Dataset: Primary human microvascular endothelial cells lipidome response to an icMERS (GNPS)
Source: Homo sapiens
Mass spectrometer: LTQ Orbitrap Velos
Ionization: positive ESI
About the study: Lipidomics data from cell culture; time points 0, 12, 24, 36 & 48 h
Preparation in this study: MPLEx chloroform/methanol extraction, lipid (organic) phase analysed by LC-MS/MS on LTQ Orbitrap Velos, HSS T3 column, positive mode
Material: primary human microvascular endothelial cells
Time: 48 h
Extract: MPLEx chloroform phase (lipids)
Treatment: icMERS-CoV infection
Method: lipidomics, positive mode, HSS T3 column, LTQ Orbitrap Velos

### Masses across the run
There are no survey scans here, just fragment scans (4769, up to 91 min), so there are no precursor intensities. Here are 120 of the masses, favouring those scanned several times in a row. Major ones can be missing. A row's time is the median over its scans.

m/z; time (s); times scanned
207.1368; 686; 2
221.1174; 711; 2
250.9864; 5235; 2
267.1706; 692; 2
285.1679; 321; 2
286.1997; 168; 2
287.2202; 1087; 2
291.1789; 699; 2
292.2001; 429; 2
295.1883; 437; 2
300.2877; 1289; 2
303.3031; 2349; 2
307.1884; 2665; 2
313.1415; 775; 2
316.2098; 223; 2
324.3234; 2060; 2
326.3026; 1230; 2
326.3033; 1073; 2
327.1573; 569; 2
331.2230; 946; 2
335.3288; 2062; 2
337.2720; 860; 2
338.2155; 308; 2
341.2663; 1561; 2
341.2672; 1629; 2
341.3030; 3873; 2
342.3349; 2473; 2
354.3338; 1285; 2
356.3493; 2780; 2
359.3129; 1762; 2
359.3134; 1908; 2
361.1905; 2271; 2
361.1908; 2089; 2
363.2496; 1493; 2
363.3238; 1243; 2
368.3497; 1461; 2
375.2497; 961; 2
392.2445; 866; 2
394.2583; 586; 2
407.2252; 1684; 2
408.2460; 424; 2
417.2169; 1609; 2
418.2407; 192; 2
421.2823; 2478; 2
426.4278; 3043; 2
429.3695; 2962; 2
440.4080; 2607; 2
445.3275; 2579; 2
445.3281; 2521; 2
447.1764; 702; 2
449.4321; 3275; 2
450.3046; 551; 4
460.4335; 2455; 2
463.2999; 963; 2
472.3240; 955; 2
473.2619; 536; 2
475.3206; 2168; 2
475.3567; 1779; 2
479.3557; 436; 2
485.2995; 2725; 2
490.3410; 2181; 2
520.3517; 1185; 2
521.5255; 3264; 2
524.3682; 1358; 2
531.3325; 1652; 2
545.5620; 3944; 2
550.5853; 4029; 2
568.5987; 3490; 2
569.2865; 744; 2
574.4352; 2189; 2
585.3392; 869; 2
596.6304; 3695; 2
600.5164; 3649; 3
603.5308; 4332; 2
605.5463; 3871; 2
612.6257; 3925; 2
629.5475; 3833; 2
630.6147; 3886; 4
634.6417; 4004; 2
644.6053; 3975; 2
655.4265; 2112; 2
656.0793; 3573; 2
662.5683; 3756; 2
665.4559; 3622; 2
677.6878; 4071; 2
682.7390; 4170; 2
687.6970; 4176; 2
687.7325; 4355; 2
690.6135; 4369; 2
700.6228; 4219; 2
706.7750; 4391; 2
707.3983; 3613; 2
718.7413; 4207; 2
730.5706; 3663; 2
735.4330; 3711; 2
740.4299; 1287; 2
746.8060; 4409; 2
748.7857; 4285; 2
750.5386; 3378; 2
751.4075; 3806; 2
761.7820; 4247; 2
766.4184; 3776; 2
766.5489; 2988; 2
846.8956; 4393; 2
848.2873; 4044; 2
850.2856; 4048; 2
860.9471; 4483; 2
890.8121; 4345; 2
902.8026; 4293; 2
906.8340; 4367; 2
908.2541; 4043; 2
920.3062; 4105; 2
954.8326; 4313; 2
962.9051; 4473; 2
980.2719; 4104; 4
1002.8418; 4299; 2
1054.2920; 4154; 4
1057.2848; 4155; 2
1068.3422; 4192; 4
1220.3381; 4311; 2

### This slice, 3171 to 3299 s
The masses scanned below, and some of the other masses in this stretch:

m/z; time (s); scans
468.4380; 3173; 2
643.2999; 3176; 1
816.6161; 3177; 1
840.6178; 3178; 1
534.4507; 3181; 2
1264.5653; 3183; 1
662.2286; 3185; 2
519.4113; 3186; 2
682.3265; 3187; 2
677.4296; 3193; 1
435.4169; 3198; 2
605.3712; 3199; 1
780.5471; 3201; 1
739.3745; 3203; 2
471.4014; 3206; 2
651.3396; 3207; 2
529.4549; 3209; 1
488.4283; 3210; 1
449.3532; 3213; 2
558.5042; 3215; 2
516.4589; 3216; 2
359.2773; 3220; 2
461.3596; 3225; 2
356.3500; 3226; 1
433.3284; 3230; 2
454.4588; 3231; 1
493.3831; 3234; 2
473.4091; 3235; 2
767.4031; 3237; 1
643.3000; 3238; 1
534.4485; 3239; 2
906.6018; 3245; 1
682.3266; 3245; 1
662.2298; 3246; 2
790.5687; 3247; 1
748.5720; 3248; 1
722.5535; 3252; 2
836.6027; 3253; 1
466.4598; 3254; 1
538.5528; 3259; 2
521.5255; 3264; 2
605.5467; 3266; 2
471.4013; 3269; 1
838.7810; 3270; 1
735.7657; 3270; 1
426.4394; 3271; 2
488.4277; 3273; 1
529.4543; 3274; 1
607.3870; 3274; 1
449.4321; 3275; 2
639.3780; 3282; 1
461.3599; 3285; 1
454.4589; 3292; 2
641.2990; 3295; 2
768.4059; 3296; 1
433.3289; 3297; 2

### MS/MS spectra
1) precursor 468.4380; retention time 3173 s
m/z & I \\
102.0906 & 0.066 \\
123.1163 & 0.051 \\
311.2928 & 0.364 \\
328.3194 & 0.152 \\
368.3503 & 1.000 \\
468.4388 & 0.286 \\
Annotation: Tentatively CCCCCCCCCCCCCCCCCC(=O)OCCN1C(C)(C)CC(O)CC1(C)C or a related isomer (C29H57NO3, [M+H]+). Confidence 0.52.
Peaks: 102.0906 C5H12NO+; 123.1163 C9H15+; 311.2928 C20H39O2+; 328.3194 C20H42NO2+; 368.3503 C23H46NO2+; 468.4388 precursor
Ranked candidates for C29H57NO3 [M+H]+: CCCCCCCCCCCCCCCCCC(=O)OCCN1C(C)(C)CC(O)CC1(C)C (44%); none of these (56%)

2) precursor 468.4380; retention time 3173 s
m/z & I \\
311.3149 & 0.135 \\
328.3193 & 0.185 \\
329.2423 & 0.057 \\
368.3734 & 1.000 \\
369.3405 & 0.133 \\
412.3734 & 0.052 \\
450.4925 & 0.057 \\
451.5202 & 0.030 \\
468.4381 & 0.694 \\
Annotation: Ion formula C29H58NO3+; adduct and structure open. A better scan would help confirm this. Much of the strong signal is not assigned to this ion.

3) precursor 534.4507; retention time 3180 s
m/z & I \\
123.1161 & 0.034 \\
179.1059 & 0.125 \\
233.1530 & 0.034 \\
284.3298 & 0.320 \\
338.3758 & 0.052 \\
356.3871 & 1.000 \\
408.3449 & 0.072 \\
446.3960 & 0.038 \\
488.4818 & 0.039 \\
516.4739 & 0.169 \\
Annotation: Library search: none. Ranked ion formulas (unconfirmed): C33H60NO4+, score 0.35.

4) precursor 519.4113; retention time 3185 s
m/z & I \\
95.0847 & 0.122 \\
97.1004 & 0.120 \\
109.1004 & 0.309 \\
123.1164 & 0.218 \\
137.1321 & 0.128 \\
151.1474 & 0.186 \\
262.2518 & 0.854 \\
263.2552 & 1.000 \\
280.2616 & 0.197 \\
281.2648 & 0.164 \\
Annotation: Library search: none. Formula: undetermined. Fragments with one fitting formula: 151.1474 C11H19+, 137.1321 C10H17+, 123.1164 C9H15+, 109.1004 C8H13+, 97.1004 C7H13+, 95.0847 C7H11+.

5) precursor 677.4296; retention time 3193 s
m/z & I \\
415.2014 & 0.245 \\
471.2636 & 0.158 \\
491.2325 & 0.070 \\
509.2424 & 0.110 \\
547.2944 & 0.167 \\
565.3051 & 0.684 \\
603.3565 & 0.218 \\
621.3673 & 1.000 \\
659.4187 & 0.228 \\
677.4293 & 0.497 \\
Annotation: Ion formula probably C42H62O5P+. Confidence 0.51.
Peaks: 415.2014 C24H32O4P+; 471.2636 C28H40O4P+; 491.2325 C30H36O4P+; 509.2424 C30H38O5P+; 547.2944 C34H44O4P+; 565.3051 C34H46O5P+; 603.3565 C38H52O4P+ (loss of C4H10O); 621.3673 C38H54O5P+ (loss of C4H8); 659.4187 C42H60O4P+ (loss of H2O); 677.4293 precursor

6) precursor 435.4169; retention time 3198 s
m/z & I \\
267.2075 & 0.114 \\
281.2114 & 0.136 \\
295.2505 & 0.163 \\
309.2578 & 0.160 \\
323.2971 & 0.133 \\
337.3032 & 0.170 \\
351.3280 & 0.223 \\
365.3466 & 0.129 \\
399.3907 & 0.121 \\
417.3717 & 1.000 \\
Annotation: Ion formula C29H55O2+; adduct and structure open. A better scan would help confirm this. Much of the strong signal is not assigned to this ion.

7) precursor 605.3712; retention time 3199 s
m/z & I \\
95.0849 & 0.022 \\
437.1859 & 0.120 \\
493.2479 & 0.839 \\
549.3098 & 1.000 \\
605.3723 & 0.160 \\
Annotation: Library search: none. Ranked ion formulas (unconfirmed): C27H57O14+, score 0.46; C38H54O4P+, score 0.44. Precursor loses C4H8 to 549.3098.

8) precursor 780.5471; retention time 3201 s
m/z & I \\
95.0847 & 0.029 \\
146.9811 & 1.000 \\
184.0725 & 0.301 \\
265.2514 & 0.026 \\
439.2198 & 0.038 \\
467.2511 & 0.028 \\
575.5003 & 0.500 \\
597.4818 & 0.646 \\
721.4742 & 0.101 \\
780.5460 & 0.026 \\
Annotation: Ion C42H80NNaO8P+, likely [M+Na]+ of C42H80NO8P; structure open. Confidence 0.82.
Peaks: 146.9811 C2H5NaO4P+; 721.4742 C39H71NaO8P+ (loss of C3H9N); 780.5460 precursor

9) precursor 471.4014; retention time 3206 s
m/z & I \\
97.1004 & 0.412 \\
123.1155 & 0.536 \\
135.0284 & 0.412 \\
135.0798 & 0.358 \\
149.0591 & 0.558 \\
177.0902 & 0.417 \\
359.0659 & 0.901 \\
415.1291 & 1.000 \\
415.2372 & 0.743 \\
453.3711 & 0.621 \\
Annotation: Ion formula C28H55O5+; adduct and structure open. A better scan would help confirm this.

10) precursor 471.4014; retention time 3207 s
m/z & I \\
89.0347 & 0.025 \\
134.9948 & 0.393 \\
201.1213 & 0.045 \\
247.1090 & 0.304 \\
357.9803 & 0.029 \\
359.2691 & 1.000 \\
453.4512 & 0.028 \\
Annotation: Ion formula C28H55O5+; adduct and structure open. A better scan would help confirm this. Much of the strong signal is not assigned to this ion.

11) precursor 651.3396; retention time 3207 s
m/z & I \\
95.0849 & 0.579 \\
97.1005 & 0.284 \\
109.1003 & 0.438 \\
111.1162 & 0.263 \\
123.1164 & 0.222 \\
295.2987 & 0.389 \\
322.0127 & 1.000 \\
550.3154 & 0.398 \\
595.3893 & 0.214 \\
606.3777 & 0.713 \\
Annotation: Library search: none. Formula: undetermined. Fragments with one fitting formula: 123.1164 C9H15+, 111.1162 C8H15+, 109.1003 C8H13+, 97.1005 C7H13+, 95.0849 C7H11+.

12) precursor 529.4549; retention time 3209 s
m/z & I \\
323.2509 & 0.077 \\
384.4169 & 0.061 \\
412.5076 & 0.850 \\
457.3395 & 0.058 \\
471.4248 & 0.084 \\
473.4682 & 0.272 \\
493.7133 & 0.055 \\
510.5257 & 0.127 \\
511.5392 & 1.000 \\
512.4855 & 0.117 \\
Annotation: Ion formula probably C30H61N2O5+. Another ion of the same compound would help confirm this. Much of the strong signal is not assigned to this ion.

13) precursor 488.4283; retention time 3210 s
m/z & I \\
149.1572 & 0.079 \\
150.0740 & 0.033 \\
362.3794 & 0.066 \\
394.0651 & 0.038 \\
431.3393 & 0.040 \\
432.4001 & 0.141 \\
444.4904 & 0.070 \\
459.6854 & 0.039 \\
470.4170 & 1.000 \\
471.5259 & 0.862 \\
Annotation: A weak lead: Cer 28:0;O4, C28H57NO5, [M+H]+.

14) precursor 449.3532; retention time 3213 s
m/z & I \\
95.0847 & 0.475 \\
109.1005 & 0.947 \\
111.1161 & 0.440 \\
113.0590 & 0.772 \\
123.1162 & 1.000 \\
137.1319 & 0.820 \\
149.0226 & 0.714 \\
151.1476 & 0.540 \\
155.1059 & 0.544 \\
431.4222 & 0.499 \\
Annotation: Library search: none. Formula: undetermined. Fragments with one fitting formula: 155.1059 C9H15O2+, 151.1476 C11H19+, 137.1319 C10H17+, 123.1162 C9H15+, 113.0590 C6H9O2+, 111.1161 C8H15+, 109.1005 C8H13+, 95.0847 C7H11+.

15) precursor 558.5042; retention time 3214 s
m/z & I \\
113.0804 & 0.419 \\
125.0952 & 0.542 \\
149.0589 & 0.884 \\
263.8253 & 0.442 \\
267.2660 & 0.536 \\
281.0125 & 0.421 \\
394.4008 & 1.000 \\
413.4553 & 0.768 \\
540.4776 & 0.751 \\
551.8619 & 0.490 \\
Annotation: Ion formula probably C33H68NO5+. A better scan would help confirm this.

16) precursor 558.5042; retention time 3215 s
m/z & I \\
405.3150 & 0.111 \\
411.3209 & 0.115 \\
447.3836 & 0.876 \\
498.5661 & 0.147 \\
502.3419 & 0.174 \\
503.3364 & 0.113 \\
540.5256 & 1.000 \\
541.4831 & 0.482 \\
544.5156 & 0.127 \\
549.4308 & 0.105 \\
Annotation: Ion formula probably C33H68NO5+. A better scan would help confirm this.

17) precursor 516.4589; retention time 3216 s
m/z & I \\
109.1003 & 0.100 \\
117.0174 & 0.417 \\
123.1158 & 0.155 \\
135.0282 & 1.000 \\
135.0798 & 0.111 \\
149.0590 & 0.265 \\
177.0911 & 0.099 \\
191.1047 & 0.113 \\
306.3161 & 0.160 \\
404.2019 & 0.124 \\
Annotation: Ion formula probably C30H62NO5+. Confidence 0.76.
Peaks: 109.1003 C8H13+; 117.0174 C4H5O4+; 123.1158 C9H15+; 135.0282 C4H7O5+; 135.0798 C9H11O+; 149.0590 C9H9O2+

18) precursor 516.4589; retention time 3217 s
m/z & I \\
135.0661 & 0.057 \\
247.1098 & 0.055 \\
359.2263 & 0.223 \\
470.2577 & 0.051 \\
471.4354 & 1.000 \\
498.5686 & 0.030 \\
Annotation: Ion formula probably C30H62NO5+. A better scan would help confirm this. Much of the strong signal is not assigned to this ion.

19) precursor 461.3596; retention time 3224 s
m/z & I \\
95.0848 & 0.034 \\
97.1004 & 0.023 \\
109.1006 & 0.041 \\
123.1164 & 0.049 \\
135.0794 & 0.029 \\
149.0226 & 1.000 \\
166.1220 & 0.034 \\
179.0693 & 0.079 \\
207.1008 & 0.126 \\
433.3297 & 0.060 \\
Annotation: Ion formula C29H49O4+; adduct and structure open. Confidence 0.96.
Peaks: 109.1006 C8H13+; 123.1164 C9H15+; 149.0226 C8H5O3+; 179.0693 C10H11O3+; 207.1008 C12H15O3+; 433.3297 C27H45O4+ (loss of C2H4)

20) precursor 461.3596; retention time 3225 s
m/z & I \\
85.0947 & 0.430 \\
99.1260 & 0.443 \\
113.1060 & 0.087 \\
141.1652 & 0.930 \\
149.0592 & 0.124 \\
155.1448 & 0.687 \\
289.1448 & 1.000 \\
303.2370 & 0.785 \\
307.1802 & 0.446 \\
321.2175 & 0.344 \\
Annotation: Ion formula C29H49O4+; adduct and structure open. A better scan would help confirm this. Much of the strong signal is not assigned to this ion.

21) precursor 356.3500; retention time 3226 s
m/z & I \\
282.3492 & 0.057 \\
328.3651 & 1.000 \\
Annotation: Ion formula C22H46NO2+; adduct and structure open. Much of the strong signal is not assigned to this ion.

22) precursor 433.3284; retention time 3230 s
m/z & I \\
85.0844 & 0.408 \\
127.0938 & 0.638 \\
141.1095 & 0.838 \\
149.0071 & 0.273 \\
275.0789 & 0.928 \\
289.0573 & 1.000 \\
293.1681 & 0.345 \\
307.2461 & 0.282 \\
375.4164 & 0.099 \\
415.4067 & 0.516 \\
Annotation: Ion formula C27H45O4+; adduct and structure open. A better scan would help confirm this. Much of the strong signal is not assigned to this ion.

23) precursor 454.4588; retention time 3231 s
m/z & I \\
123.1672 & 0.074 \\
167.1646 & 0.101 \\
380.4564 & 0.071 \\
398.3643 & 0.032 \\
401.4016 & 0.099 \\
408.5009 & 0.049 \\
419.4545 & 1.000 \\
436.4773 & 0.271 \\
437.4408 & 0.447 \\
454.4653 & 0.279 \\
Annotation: Ion formula probably C29H60NO2+. A better scan would help confirm this. Much of the strong signal is not assigned to this ion.

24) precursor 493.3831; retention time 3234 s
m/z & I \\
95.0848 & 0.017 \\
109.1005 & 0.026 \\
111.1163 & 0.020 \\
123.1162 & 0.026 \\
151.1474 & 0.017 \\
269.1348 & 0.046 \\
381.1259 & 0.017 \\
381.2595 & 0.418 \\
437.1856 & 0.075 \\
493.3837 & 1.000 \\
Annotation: Ion C28H54NaO5+, likely [M+Na]+ of C28H54O5; structure open. Confidence 0.93.
Peaks: 95.0848 C7H11+; 109.1005 C8H13+; 111.1163 C8H15+; 123.1162 C9H15+; 269.1348 C12H22NaO5+; 381.2595 C20H38NaO5+; 493.3837 precursor
Ranked candidates for C28H54O5 [M+Na]+: dioctyl 2-(8-hydroxyoctyl)-2-methylpropanedioate, CCCCCCCCOC(=O)C(C)(CCCCCCCCO)C(=O)OCCCCCCCC (5%); 2-ethylhexyl 6-[6-(2-ethylhexoxy)-6-oxohexoxy]hexanoate, CCCCC(CC)COC(=O)CCCCCOCCCCCC(=O)OCC(CC)CCCC (5%); none of these (90%)

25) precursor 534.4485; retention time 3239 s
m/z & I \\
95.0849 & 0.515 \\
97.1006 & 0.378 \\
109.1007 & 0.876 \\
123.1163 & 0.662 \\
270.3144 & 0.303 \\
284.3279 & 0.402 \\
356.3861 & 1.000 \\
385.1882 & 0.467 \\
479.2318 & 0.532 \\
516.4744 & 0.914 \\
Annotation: Ion formula C33H60NO4+; adduct and structure open. Confidence 0.92.
Peaks: 95.0849 C7H11+; 97.1006 C7H13+; 109.1007 C8H13+; 123.1163 C9H15+; 270.3144 C18H40N+; 356.3861 C23H50NO+

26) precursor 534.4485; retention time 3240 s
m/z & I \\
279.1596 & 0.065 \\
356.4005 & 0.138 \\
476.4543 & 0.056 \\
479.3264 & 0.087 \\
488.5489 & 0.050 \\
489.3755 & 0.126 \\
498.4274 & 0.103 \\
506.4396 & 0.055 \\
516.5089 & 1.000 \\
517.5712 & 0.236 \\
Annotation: Ion formula C33H60NO4+; adduct and structure open. A better scan would help confirm this.

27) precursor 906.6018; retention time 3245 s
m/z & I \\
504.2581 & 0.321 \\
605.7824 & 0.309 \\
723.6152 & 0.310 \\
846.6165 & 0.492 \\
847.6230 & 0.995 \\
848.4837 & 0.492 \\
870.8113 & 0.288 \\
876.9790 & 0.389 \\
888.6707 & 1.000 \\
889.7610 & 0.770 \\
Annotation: Ion formula probably C47H89NO13P+. A better scan would help confirm this. Much of the strong signal is not assigned to this ion.

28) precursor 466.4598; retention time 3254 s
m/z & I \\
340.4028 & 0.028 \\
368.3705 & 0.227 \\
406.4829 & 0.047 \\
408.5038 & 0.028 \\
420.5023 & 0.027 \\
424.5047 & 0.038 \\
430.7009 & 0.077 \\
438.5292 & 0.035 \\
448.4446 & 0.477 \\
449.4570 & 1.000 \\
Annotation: Ion formula probably C30H60NO2+. Confidence 0.84.

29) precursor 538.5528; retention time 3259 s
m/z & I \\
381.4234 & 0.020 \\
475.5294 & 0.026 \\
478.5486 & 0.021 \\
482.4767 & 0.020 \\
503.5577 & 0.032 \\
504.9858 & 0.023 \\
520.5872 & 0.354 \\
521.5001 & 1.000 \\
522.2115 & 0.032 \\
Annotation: Ion formula probably C35H72NO2+.

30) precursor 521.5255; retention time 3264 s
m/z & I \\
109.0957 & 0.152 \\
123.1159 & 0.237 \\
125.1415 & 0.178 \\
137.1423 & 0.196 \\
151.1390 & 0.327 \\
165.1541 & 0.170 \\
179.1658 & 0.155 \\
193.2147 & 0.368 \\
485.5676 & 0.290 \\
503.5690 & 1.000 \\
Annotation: Ion formula probably C35H69O2+. A better scan would help confirm this. Much of the strong signal is not assigned to this ion.

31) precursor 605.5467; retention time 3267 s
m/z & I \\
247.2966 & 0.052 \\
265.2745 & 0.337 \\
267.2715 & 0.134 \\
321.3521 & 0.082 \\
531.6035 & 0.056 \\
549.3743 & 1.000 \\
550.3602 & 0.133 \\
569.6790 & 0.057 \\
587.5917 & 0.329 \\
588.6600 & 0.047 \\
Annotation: Ion formula C39H73O4+; adduct and structure open. A better scan would help confirm this.

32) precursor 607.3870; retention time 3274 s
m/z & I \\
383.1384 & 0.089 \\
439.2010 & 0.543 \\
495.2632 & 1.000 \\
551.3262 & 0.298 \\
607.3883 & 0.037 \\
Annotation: Ion C38H56O4P+, likely [M+H]+ of C38H55O4P; structure open. Confidence 0.88.
Peaks: 383.1384 C22H24O4P+; 439.2010 C26H32O4P+; 495.2632 C30H40O4P+; 551.3262 C34H48O4P+ (loss of C4H8); 607.3883 precursor
Ranked candidates for C38H55O4P [M+H]+: CC(C)(C)c1ccc(OP(=O)(Oc2ccc(C(C)(C)C)cc2C(C)(C)C)Oc2ccc(C(C)(C)C)cc2C(C)(C)C)cc1 (in silico) (16%); (2-tert-butylphenyl) bis(2,4-ditert-butylphenyl) phosphate, CC(C)(C)c1ccc(OP(=O)(Oc2ccccc2C(C)(C)C)Oc2ccc(C(C)(C)C)cc2C(C)(C)C)c(C(C)(C)C)c1 (4%); none of these (80%)

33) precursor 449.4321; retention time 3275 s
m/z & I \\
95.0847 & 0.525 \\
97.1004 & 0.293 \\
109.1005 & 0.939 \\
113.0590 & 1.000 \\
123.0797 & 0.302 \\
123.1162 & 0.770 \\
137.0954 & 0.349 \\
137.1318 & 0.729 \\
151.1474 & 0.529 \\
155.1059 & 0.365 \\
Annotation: Ion formula probably C30H57O2+. A better scan would help confirm this. Confidence 0.73.
Peaks: 95.0847 C7H11+; 97.1004 C7H13+; 109.1005 C8H13+; 113.0590 C6H9O2+; 123.0797 C8H11O+; 123.1162 C9H15+; 137.0954 C9H13O+; 137.1318 C10H17+; 151.1474 C11H19+; 155.1059 C9H15O2+

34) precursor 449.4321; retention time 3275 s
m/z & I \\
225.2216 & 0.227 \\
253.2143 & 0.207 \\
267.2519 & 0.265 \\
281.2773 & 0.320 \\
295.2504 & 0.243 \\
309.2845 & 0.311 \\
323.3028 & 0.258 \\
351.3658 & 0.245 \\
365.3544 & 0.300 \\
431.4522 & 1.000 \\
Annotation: Ion formula probably C30H57O2+. A better scan would help confirm this. Much of the strong signal is not assigned to this ion.

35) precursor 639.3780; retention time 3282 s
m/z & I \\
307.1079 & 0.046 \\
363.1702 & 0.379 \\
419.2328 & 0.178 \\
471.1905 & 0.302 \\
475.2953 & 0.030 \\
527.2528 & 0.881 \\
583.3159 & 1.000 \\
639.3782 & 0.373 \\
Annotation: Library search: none. Ranked ion formulas (unconfirmed): C38H56O6P+, score 0.21. Precursor loses C4H8 to 583.3159.

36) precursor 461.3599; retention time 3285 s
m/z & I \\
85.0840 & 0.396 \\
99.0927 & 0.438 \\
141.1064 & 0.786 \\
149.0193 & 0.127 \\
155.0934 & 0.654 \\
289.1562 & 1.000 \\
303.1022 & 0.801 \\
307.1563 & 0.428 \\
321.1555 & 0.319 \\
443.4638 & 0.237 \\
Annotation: Ion formula C29H49O4+; adduct and structure open. A better scan would help confirm this. Much of the strong signal is not assigned to this ion.

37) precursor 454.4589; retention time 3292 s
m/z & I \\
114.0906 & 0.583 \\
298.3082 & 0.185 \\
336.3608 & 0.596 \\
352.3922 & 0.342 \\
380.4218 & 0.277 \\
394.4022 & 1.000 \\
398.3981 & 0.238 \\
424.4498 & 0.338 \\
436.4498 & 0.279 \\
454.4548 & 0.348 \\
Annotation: Ion formula C29H60NO2+; adduct and structure open. Confidence 0.99.
Peaks: 114.0906 C6H12NO+; 298.3082 C19H40NO+; 336.3608 C23H46N+; 352.3922 C24H50N+; 380.4218 C26H54N+ (loss of C3H6O2); 394.4022 C26H52NO+ (loss of C3H8O); 398.3981 C25H52NO2+ (loss of C4H8); 424.4498 C28H58NO+ (loss of CH2O); 436.4498 C29H58NO+ (loss of H2O); 454.4548 precursor

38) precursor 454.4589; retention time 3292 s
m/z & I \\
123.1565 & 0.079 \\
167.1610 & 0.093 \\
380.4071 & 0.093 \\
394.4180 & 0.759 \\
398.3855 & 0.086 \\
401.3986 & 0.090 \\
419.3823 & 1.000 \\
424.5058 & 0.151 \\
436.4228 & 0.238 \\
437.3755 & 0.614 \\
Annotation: Ion formula probably C29H60NO2+. Much of the strong signal is not assigned to this ion.

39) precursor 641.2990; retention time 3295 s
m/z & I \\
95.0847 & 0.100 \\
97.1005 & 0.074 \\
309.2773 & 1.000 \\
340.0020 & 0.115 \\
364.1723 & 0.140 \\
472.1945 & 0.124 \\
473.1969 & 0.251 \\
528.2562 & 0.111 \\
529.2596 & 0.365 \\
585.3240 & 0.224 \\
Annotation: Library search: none. Formula: undetermined. Fragments with one fitting formula: 97.1005 C7H13+, 95.0847 C7H11+.

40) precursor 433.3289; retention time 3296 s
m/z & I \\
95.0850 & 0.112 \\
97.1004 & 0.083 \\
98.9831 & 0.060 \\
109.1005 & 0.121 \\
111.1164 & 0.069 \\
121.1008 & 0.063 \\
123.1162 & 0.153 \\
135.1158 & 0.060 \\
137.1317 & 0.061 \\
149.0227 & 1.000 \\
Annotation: Ion C27H45O4+, likely [M+H]+ of C27H44O4; structure open. Confidence 0.85.
Peaks: 95.0850 C7H11+; 97.1004 C7H13+; 109.1005 C8H13+; 111.1164 C8H15+; 121.1008 C9H13+; 123.1162 C9H15+; 135.1158 C10H15+; 137.1317 C10H17+; 149.0227 C8H5O3+

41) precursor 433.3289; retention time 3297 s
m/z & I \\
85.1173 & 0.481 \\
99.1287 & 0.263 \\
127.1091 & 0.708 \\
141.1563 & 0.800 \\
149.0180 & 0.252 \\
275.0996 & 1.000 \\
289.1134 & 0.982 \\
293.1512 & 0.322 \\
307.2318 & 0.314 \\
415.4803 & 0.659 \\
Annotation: Ion formula C27H45O4+; adduct and structure open. A better scan would help confirm this. Much of the strong signal is not assigned to this ion.

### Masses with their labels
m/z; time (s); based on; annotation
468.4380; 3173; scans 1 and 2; tentatively CCCCCCCCCCCCCCCCCC(=O)OCCN1C(C)(C)CC(O)CC1(C)C or an isomer, C29H57NO3 [M+H]+, usually a lab contaminant
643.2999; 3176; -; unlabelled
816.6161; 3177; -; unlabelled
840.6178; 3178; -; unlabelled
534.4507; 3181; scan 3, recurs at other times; unlabelled (perhaps background, or a peak's tail)
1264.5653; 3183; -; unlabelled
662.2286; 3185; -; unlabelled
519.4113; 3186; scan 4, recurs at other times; unlabelled (perhaps background, or a peak's tail)
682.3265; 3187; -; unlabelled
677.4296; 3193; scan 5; tentatively C42H62O5P+
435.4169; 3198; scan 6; probably C29H55O2+ (the spectrum may be mixed)
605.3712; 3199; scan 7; unlabelled
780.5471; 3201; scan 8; probably C42H80NO8P [M+Na]+
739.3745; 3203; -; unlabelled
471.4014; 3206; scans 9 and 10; probably C28H55O5+
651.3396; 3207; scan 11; unlabelled
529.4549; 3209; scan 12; tentatively C30H61N2O5+ (the spectrum may be mixed)
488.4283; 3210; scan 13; tentatively Cer 28:0;O4, C28H57NO5 [M+H]+
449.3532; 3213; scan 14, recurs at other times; unlabelled (perhaps background, or a peak's tail)
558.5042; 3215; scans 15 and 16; tentatively C33H68NO5+
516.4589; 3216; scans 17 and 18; tentatively C30H62NO5+
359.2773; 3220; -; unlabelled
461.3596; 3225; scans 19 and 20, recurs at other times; C29H49O4+ (perhaps background, or a peak's tail)
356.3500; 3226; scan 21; probably C22H46NO2+ (the spectrum may be mixed)
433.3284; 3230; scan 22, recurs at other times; probably C27H45O4+ (the spectrum may be mixed) (perhaps background, or a peak's tail)
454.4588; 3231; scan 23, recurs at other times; tentatively C29H60NO2+ (the spectrum may be mixed) (perhaps background, or a peak's tail)
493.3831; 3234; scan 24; probably C28H54O5 [M+Na]+
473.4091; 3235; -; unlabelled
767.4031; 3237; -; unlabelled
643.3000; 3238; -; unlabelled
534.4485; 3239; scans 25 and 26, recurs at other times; C33H60NO4+ (perhaps background, or a peak's tail)
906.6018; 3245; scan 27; tentatively C47H89NO13P+ (the spectrum may be mixed)
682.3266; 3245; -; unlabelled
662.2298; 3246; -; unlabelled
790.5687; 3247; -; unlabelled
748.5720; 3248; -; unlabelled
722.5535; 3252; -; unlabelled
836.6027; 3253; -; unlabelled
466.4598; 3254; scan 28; tentatively C30H60NO2+
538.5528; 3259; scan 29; tentatively C35H72NO2+
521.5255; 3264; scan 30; tentatively C35H69O2+ (the spectrum may be mixed)
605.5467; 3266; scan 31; probably C39H73O4+
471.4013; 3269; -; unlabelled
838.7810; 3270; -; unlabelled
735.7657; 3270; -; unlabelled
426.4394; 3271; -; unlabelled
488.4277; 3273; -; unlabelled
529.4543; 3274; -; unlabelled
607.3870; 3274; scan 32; probably C38H55O4P [M+H]+
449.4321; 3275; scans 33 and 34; tentatively C30H57O2+
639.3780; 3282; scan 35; unlabelled
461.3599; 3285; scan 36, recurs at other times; probably C29H49O4+ (the spectrum may be mixed) (perhaps background, or a peak's tail)
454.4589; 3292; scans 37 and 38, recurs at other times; C29H60NO2+ (perhaps background, or a peak's tail)
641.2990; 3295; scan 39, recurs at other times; unlabelled (perhaps background, or a peak's tail)
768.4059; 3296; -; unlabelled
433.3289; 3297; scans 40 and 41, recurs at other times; probably C27H44O4 [M+H]+ (perhaps background, or a peak's tail)